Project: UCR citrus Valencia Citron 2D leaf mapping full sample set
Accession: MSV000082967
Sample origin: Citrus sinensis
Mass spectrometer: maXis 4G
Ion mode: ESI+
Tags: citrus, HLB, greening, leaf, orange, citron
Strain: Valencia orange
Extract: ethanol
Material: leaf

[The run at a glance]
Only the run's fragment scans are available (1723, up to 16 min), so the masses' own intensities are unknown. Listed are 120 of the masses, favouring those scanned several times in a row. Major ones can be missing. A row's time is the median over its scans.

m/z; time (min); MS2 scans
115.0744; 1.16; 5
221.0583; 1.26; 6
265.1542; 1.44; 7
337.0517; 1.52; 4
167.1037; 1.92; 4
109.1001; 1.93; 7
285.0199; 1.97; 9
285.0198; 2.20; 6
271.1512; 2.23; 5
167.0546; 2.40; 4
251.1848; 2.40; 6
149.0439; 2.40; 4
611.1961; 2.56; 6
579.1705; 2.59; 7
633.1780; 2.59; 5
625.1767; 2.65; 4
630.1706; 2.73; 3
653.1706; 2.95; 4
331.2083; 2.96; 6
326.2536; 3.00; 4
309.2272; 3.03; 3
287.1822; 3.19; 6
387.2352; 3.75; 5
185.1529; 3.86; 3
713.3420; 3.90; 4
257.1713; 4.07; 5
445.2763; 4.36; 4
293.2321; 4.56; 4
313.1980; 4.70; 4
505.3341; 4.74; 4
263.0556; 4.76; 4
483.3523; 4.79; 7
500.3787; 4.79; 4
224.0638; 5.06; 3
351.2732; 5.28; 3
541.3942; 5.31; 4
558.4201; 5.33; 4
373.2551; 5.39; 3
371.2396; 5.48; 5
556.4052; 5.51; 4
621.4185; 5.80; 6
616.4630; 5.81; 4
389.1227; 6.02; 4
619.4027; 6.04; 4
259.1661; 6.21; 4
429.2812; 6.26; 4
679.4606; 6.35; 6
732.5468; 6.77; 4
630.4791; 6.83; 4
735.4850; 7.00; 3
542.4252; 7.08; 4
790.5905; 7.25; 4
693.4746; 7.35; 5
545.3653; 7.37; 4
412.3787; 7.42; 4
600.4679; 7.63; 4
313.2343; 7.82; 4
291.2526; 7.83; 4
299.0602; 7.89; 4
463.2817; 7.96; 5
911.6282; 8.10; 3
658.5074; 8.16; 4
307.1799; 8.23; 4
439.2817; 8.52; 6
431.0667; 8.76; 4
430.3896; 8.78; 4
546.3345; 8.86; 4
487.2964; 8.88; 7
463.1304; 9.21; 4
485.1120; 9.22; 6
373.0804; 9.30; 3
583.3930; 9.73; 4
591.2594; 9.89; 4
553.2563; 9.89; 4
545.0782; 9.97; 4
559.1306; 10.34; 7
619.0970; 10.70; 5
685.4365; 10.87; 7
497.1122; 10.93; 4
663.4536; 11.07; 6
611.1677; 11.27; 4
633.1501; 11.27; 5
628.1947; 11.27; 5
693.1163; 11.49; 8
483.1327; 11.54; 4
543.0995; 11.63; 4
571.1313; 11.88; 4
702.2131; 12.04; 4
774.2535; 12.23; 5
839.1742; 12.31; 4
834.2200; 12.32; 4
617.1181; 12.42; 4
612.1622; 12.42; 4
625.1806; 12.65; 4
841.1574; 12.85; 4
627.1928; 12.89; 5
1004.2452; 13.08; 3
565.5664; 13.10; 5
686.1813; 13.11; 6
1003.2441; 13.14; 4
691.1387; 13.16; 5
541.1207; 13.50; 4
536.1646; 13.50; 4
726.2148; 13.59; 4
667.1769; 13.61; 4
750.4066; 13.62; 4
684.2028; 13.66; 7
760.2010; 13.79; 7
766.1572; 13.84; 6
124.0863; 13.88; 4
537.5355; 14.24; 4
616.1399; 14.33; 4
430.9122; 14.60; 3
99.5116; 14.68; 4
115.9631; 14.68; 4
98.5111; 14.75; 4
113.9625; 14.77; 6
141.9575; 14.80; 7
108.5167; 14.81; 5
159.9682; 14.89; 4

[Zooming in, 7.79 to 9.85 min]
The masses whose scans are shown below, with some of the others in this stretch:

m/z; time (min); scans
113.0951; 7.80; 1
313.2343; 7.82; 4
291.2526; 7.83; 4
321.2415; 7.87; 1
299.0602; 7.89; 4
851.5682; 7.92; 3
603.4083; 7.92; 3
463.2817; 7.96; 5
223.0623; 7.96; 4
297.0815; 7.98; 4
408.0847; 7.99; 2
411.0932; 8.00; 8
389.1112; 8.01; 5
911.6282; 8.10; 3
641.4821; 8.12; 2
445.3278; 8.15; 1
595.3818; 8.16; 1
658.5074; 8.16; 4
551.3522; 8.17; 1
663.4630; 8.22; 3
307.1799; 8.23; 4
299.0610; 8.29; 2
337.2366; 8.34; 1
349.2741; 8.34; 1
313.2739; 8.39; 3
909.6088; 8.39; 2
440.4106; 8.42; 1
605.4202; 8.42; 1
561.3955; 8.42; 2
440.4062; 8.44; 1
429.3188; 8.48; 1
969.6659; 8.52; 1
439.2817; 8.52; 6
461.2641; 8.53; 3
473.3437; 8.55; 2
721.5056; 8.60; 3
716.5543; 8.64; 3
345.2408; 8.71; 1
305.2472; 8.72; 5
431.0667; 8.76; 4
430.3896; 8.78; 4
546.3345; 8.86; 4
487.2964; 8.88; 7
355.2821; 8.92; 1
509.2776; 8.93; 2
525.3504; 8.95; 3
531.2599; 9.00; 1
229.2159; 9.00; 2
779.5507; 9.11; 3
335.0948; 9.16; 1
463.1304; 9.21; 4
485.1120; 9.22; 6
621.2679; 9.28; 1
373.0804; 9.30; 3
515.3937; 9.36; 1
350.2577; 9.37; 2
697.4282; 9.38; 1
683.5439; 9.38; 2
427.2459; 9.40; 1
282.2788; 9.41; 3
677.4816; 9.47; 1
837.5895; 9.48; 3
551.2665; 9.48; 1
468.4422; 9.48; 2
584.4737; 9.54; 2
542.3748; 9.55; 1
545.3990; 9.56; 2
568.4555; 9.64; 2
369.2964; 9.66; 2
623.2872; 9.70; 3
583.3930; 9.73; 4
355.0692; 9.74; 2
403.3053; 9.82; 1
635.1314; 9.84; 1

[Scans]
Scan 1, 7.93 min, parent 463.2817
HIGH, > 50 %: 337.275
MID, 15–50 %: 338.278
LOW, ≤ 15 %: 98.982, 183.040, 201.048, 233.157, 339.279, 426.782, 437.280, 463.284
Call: Ion C23H44O7P+, likely [M+H]+ of C23H43O7P; structure open. Likely class: Glycerophospholipids.
Peak assignments:
- 183.040 = C5H12O5P+
- 337.275 = C21H37O3+ (loss of C2H7O4P)
- 463.284 = precursor
Possible structures for C23H43O7P [M+H]+ (probability):
- 50% CCCCCC=CCC=CCCCCCCCC(=O)OCC(O)COP(=O)(O)OCC
- 4% CCCCCC=CCC=CCCCCCCCC(=O)OCC(O)COP(=O)(OC)OC (in silico)
- 3% CCCCCC=CCC=CCCCCCCCC(=O)OC(CO)COP(=O)(O)OCC (in silico)
- 43% something else

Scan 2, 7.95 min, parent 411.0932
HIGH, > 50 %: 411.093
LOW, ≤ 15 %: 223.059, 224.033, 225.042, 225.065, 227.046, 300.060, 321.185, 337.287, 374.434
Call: Tentative composition C22H16N2NaO5+. A better scan would help confirm this.
Peak assignments:
- 223.059 = C11H11O5+ (loss of C11H5N2Na)
- 225.065 = C13H9N2O2+ (loss of C9H7NaO3)
- 300.060 = C17H11NNaO3+ (loss of C5H5NO2)
- 411.093 = precursor

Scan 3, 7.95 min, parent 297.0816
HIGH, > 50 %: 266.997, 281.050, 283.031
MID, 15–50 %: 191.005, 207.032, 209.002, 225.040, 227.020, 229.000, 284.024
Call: Tentative composition C21H14P+. May be an in-source fragment. Some main peaks are unassigned, so the spectrum may be mixed.

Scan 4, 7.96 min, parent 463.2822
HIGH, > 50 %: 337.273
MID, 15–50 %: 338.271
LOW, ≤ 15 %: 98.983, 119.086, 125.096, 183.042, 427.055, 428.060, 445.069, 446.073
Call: Likely CCCCCC=CCC=CCCCCCCCC(=O)OCC(O)COP(=O)(O)OCC or a close isomer (C23H43O7P, [M+H]+). Likely class: Glycerophospholipids.
Peak assignments:
- 98.983 = H4O4P+
- 119.086 = C9H11+
- 125.096 = C8H13O+
- 183.042 = C5H12O5P+
- 337.273 = C21H37O3+ (loss of C2H7O4P)

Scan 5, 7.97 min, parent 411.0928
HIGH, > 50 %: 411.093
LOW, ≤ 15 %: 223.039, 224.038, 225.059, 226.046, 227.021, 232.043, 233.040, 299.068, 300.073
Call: Tentative composition C22H16N2NaO5+. A better scan would help confirm this.
Peak assignments:
- 226.046 = C11H9NNaO3+ (loss of C11H7NO2)
- 411.093 = precursor

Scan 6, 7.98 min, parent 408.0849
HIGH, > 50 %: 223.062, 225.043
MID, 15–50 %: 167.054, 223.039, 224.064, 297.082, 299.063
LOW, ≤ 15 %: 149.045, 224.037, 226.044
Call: Likely siloxane background ion.

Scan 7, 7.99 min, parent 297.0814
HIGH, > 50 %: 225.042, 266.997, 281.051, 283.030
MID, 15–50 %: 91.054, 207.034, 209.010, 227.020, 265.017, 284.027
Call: Low-mass fragments fit 91.054 C7H7+. Commonly read as 91.054 (benzyl or tropylium), though other structures fit.

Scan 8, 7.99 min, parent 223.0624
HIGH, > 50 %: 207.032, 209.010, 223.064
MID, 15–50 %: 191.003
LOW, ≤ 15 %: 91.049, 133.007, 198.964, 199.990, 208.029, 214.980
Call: Likely siloxane background ion. A better scan would help confirm this.

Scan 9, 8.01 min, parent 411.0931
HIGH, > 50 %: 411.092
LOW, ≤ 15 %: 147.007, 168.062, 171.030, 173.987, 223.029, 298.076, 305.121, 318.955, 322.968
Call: Tentative composition C22H16N2NaO5+. A better scan would help confirm this.

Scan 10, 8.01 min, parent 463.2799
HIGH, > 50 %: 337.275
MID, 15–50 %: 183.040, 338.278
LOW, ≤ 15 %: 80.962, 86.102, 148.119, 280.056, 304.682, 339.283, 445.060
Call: Likely CCCCCC=CCC=CCCCCCCCC(=O)OCC(O)COP(=O)(O)OCC or a close isomer (C23H43O7P, [M+H]+).
Peak assignments:
- 183.040 = C5H12O5P+
- 337.275 = C21H37O3+ (loss of C2H7O4P)

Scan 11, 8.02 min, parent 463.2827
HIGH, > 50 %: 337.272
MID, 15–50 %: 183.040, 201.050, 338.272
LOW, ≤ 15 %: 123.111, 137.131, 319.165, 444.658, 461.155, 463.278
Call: Likely CCCCCC=CCC=CCCCCCCCC(=O)OCC(O)COP(=O)(O)OCC or a close isomer (C23H43O7P, [M+H]+). Likely class: Glycerophospholipids.
Peak assignments:
- 137.131 = C10H17+
- 183.040 = C5H12O5P+
- 201.050 = C5H14O6P+
- 319.165 = C15H28O5P+ (loss of C8H16O2)
- 337.272 = C21H37O3+ (loss of C2H7O4P)
- 463.278 = precursor

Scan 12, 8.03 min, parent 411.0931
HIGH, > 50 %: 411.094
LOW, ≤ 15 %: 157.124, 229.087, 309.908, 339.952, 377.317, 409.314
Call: Tentative composition C22H16N2NaO5+. A better scan would help confirm this.

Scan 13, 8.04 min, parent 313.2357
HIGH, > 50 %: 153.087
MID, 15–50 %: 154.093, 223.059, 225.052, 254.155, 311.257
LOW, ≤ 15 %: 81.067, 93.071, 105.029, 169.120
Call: Tentative composition C18H33O4+. A better scan would help confirm this. Some main peaks are unassigned, so the spectrum may be mixed.

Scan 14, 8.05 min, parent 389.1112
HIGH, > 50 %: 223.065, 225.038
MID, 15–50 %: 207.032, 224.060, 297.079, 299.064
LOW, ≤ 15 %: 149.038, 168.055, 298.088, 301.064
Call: Likely siloxane background ion.

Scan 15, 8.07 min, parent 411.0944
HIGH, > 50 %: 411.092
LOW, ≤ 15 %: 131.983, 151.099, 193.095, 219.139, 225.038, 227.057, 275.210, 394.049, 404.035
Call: Tentative composition C22H16N2NaO5+. A better scan would help confirm this.

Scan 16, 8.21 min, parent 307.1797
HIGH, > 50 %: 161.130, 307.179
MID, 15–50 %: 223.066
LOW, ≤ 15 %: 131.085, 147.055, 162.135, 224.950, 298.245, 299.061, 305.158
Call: The ion is C20H23N2O+.

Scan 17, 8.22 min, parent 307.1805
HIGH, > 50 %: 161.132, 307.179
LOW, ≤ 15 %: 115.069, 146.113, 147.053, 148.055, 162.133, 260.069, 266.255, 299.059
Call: The ion is C20H23N2O+. A better scan would help confirm this.
Peak assignments:
- 161.132 = C12H17+ (loss of C8H6N2O)
- 307.179 = precursor

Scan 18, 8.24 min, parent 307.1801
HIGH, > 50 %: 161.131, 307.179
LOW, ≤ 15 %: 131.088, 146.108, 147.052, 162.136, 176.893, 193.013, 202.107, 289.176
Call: The ion is C20H23N2O+. A better scan would help confirm this.

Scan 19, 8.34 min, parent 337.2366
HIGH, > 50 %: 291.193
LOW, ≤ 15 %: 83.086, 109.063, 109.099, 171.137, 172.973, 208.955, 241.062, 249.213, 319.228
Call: The ion is C20H33O4+.
Peak assignments:
- 83.086 = C6H11+
- 109.063 = C7H9O+
- 171.137 = C10H19O2+ (loss of C10H14O2)
- 291.193 = C18H27O3+ (loss of C2H6O)
- 319.228 = C20H31O3+ (loss of H2O)
Possible structures for C20H32O4 [M+H]+ (probability):
- 16% 4-(11-ethoxyundecoxy)benzoic acid, CCOCCCCCCCCCCCOc1ccc(C(=O)O)cc1
- 84% something else

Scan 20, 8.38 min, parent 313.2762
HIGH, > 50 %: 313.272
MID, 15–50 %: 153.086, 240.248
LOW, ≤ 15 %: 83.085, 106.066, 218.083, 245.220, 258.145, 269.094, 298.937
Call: Tentative composition C19H37O3+. A better scan would help confirm this. Some main peaks are unassigned, so the spectrum may be mixed.

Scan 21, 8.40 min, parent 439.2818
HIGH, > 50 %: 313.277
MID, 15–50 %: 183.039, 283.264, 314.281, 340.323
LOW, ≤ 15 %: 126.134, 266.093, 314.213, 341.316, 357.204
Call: Tentative composition C21H44O7P+.

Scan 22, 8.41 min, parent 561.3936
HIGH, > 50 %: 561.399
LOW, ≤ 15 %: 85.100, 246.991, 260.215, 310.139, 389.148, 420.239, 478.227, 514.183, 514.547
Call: Tentative composition C28H58NaO9+. Another ion of the same compound would help confirm this.

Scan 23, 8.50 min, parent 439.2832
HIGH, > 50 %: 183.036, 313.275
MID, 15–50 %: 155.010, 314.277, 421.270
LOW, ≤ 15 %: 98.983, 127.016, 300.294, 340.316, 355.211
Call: Ion C21H44O7P+, likely [M+H]+ of C21H43O7P; structure open. Likely class: Glycerophospholipids.
Peak assignments:
- 98.983 = H4O4P+
- 127.016 = C2H8O4P+
- 155.010 = C3H8O5P+
- 313.275 = C19H37O3+ (loss of C2H7O4P)
- 421.270 = C21H42O6P+ (loss of H2O)
Possible structures for C21H43O7P [M+H]+ (probability):
- 38% CCCCCCCCCCCCCCCC(=O)OCC(O)COP(=O)(O)OCC
- 24% CCCCCCCCCCCCCCCC(=O)OCC(O)COP(=O)(OC)OC
- 38% something else

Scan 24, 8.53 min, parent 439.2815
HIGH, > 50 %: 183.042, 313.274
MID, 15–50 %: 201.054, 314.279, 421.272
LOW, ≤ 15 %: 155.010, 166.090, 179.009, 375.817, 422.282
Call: [M+H]+ of C21H43O7P; a weak lead is CCCCCCCCCCCCCCCC(=O)OCC(O)COP(=O)(O)OCC or something close to it. Likely class: Glycerophospholipids.
Peak assignments:
- 155.010 = C3H8O5P+
- 183.042 = C5H12O5P+
- 313.274 = C19H37O3+ (loss of C2H7O4P)
- 421.272 = C21H42O6P+ (loss of H2O)

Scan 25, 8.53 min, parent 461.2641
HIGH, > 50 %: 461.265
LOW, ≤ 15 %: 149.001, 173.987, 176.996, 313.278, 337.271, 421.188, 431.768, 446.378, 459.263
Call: Elutes with scan 24, and the two masses fit one molecule, C21H43O7P, as [M+H]+ there and [M+Na]+ here. So this ion is probably C21H43NaO7P+.

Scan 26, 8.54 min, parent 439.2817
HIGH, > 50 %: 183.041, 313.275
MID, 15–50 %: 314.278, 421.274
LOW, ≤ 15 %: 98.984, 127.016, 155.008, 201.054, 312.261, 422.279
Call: [M+H]+ of C21H43O7P; a weak lead is CCCCCCCCCCCCCCCC(=O)OCC(O)COP(=O)(O)OCC or something close to it. Likely class: Glycerophospholipids.
Peak assignments:
- 98.984 = H4O4P+
- 183.041 = C5H12O5P+
- 313.275 = C19H37O3+ (loss of C2H7O4P)

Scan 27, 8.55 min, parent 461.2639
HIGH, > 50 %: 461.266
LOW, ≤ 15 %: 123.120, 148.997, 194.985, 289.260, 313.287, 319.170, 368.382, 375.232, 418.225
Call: Comes out with scan 24, and together they fit one molecule, C21H43O7P, as [M+H]+ there and [M+Na]+ here. The ion is then C21H43NaO7P+.

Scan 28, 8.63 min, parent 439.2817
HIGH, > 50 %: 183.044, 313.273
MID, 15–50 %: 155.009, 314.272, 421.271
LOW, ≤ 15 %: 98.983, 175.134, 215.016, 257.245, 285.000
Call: [M+H]+ of C21H43O7P; a weak lead is CCCCCCCCCCCCCCCC(=O)OCC(O)COP(=O)(O)OCC or something close to it. Likely class: Glycerophospholipids.
Peak assignments:
- 98.983 = H4O4P+
- 155.009 = C3H8O5P+
- 175.134 = C9H19O3+
- 257.245 = C16H33O2+ (loss of C5H11O5P)
- 313.273 = C19H37O3+ (loss of C2H7O4P)
- 421.271 = C21H42O6P+ (loss of H2O)

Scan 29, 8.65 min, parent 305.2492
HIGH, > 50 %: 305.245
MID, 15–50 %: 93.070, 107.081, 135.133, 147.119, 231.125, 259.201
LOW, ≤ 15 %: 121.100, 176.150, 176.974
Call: The ion is C20H33O2+. A better scan would help confirm this. Some main peaks are unassigned, so the spectrum may be mixed.

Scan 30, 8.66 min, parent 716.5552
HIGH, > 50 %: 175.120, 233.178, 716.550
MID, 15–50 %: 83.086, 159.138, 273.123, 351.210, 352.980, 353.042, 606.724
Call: Low-mass fragments fit 159.138 C9H19O2+, 83.086 C6H11+.

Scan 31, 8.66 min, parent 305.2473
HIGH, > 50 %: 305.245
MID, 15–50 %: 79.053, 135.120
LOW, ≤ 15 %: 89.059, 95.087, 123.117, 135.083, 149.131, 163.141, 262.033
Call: Tentative composition C20H33O2+.

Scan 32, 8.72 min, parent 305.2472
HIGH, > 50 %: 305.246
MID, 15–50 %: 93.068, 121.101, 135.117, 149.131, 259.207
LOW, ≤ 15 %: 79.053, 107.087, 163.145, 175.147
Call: The ion is C20H33O2+.
Peak assignments:
- 79.053 = C6H7+
- 93.068 = C7H9+
- 107.087 = C8H11+ (loss of C12H22O2)
- 121.101 = C9H13+ (loss of C11H20O2)
- 135.117 = C10H15+ (loss of C10H18O2)
- 149.131 = C11H17+ (loss of C9H16O2)
- 175.147 = C13H19+ (loss of C7H14O2)
- 259.207 = C18H27O+ (loss of C2H6O)
- 305.246 = precursor

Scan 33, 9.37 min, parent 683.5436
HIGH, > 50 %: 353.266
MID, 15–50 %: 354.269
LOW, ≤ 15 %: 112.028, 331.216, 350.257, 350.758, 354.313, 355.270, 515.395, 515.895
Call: The ion is C38H76NaO8+.

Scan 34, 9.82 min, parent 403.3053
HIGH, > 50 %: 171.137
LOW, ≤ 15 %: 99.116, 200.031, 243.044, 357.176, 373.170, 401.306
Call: Ion C22H43O6+, likely [M+H]+ of C22H42O6; structure open.
Peak assignments:
- 99.116 = C7H15+
- 171.137 = C10H19O2+
Possible structures for C22H42O6 [M+H]+ (probability):
- 38% Span 40, CCCCCCCCCCCCCCCC(=O)OCC(O)C1OCC(O)C1O
- 7% Triethylene glycol bis(2-ethylhexanoate), CCCCC(CC)C(=O)OCCOCCOCCOC(=O)C(CC)CCCC
- 55% something else

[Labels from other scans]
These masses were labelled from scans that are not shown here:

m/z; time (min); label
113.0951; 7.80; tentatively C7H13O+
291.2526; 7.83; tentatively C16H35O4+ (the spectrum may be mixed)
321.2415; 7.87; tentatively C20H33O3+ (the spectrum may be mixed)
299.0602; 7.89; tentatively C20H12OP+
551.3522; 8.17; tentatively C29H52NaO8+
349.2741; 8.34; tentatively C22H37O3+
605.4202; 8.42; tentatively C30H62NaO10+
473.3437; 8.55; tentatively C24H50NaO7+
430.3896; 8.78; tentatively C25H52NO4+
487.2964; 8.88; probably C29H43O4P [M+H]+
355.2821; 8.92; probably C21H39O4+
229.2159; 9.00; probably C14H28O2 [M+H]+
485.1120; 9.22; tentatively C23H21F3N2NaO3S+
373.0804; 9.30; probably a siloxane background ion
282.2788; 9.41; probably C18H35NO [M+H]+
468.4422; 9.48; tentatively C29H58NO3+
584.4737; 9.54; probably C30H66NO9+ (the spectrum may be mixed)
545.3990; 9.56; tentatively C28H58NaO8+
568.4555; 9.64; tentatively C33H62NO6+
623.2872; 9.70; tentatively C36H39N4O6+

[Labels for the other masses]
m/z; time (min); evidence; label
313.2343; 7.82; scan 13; tentatively C18H33O4+ (the spectrum may be mixed)
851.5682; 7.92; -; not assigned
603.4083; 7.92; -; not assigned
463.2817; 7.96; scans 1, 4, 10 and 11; likely CCCCCC=CCC=CCCCCCCCC(=O)OCC(O)COP(=O)(O)OCC or an isomer, C23H43O7P [M+H]+
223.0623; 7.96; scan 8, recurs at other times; probably a siloxane background ion (perhaps background, or a peak's tail)
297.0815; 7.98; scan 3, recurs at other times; tentatively C21H14P+ (the spectrum may be mixed) (perhaps background, or a peak's tail)
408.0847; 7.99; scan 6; probably a siloxane background ion
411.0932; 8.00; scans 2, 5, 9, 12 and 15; tentatively C22H16N2NaO5+
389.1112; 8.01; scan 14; probably a siloxane background ion
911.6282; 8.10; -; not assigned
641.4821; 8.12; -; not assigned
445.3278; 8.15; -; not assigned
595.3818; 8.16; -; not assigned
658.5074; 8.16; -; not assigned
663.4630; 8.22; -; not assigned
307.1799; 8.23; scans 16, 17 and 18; probably C20H23N2O+
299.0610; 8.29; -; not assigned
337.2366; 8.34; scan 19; C20H33O4+
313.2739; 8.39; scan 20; tentatively C19H37O3+ (the spectrum may be mixed)
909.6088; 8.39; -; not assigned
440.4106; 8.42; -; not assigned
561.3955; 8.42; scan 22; tentatively C28H58NaO9+
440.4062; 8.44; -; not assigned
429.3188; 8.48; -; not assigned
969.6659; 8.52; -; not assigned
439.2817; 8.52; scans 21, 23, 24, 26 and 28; tentatively CCCCCCCCCCCCCCCC(=O)OCC(O)COP(=O)(O)OCC or an isomer, C21H43O7P [M+H]+
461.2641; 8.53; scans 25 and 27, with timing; probably [M+Na]+ of the molecule that gives 439.2817 (tentatively CCCCCCCCCCCCCCCC(=O)OCC(O)COP(=O)(O)OCC or an isomer)
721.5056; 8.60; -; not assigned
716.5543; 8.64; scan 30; not assigned
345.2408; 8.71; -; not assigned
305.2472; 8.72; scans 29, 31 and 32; probably C20H33O2+ (the spectrum may be mixed)
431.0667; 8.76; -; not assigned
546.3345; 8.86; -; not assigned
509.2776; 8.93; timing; probably [M+Na]+ of the molecule that gives 487.2964 (C29H43O4P)
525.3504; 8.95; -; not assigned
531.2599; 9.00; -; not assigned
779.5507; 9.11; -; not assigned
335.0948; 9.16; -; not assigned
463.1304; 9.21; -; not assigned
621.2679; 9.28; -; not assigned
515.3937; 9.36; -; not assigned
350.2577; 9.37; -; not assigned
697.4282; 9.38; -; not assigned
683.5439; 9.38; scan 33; C38H76NaO8+
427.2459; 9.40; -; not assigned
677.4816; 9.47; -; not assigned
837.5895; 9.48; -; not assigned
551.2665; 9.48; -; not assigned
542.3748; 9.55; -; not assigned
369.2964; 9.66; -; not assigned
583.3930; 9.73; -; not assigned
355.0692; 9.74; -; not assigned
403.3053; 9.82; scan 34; probably C22H42O6 [M+H]+
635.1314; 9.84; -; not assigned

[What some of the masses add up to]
- At 8.52 min, 2 masses probably come from one molecule, tentatively CCCCCCCCCCCCCCCC(=O)OCC(O)COP(=O)(O)OCC or an isomer (C21H43O7P): 439.2817 [M+H]+ and 461.2641 [M+Na]+.
- At 8.88 min, 2 masses probably come from one molecule, C29H43O4P: 487.2964 [M+H]+ and 509.2776 [M+Na]+.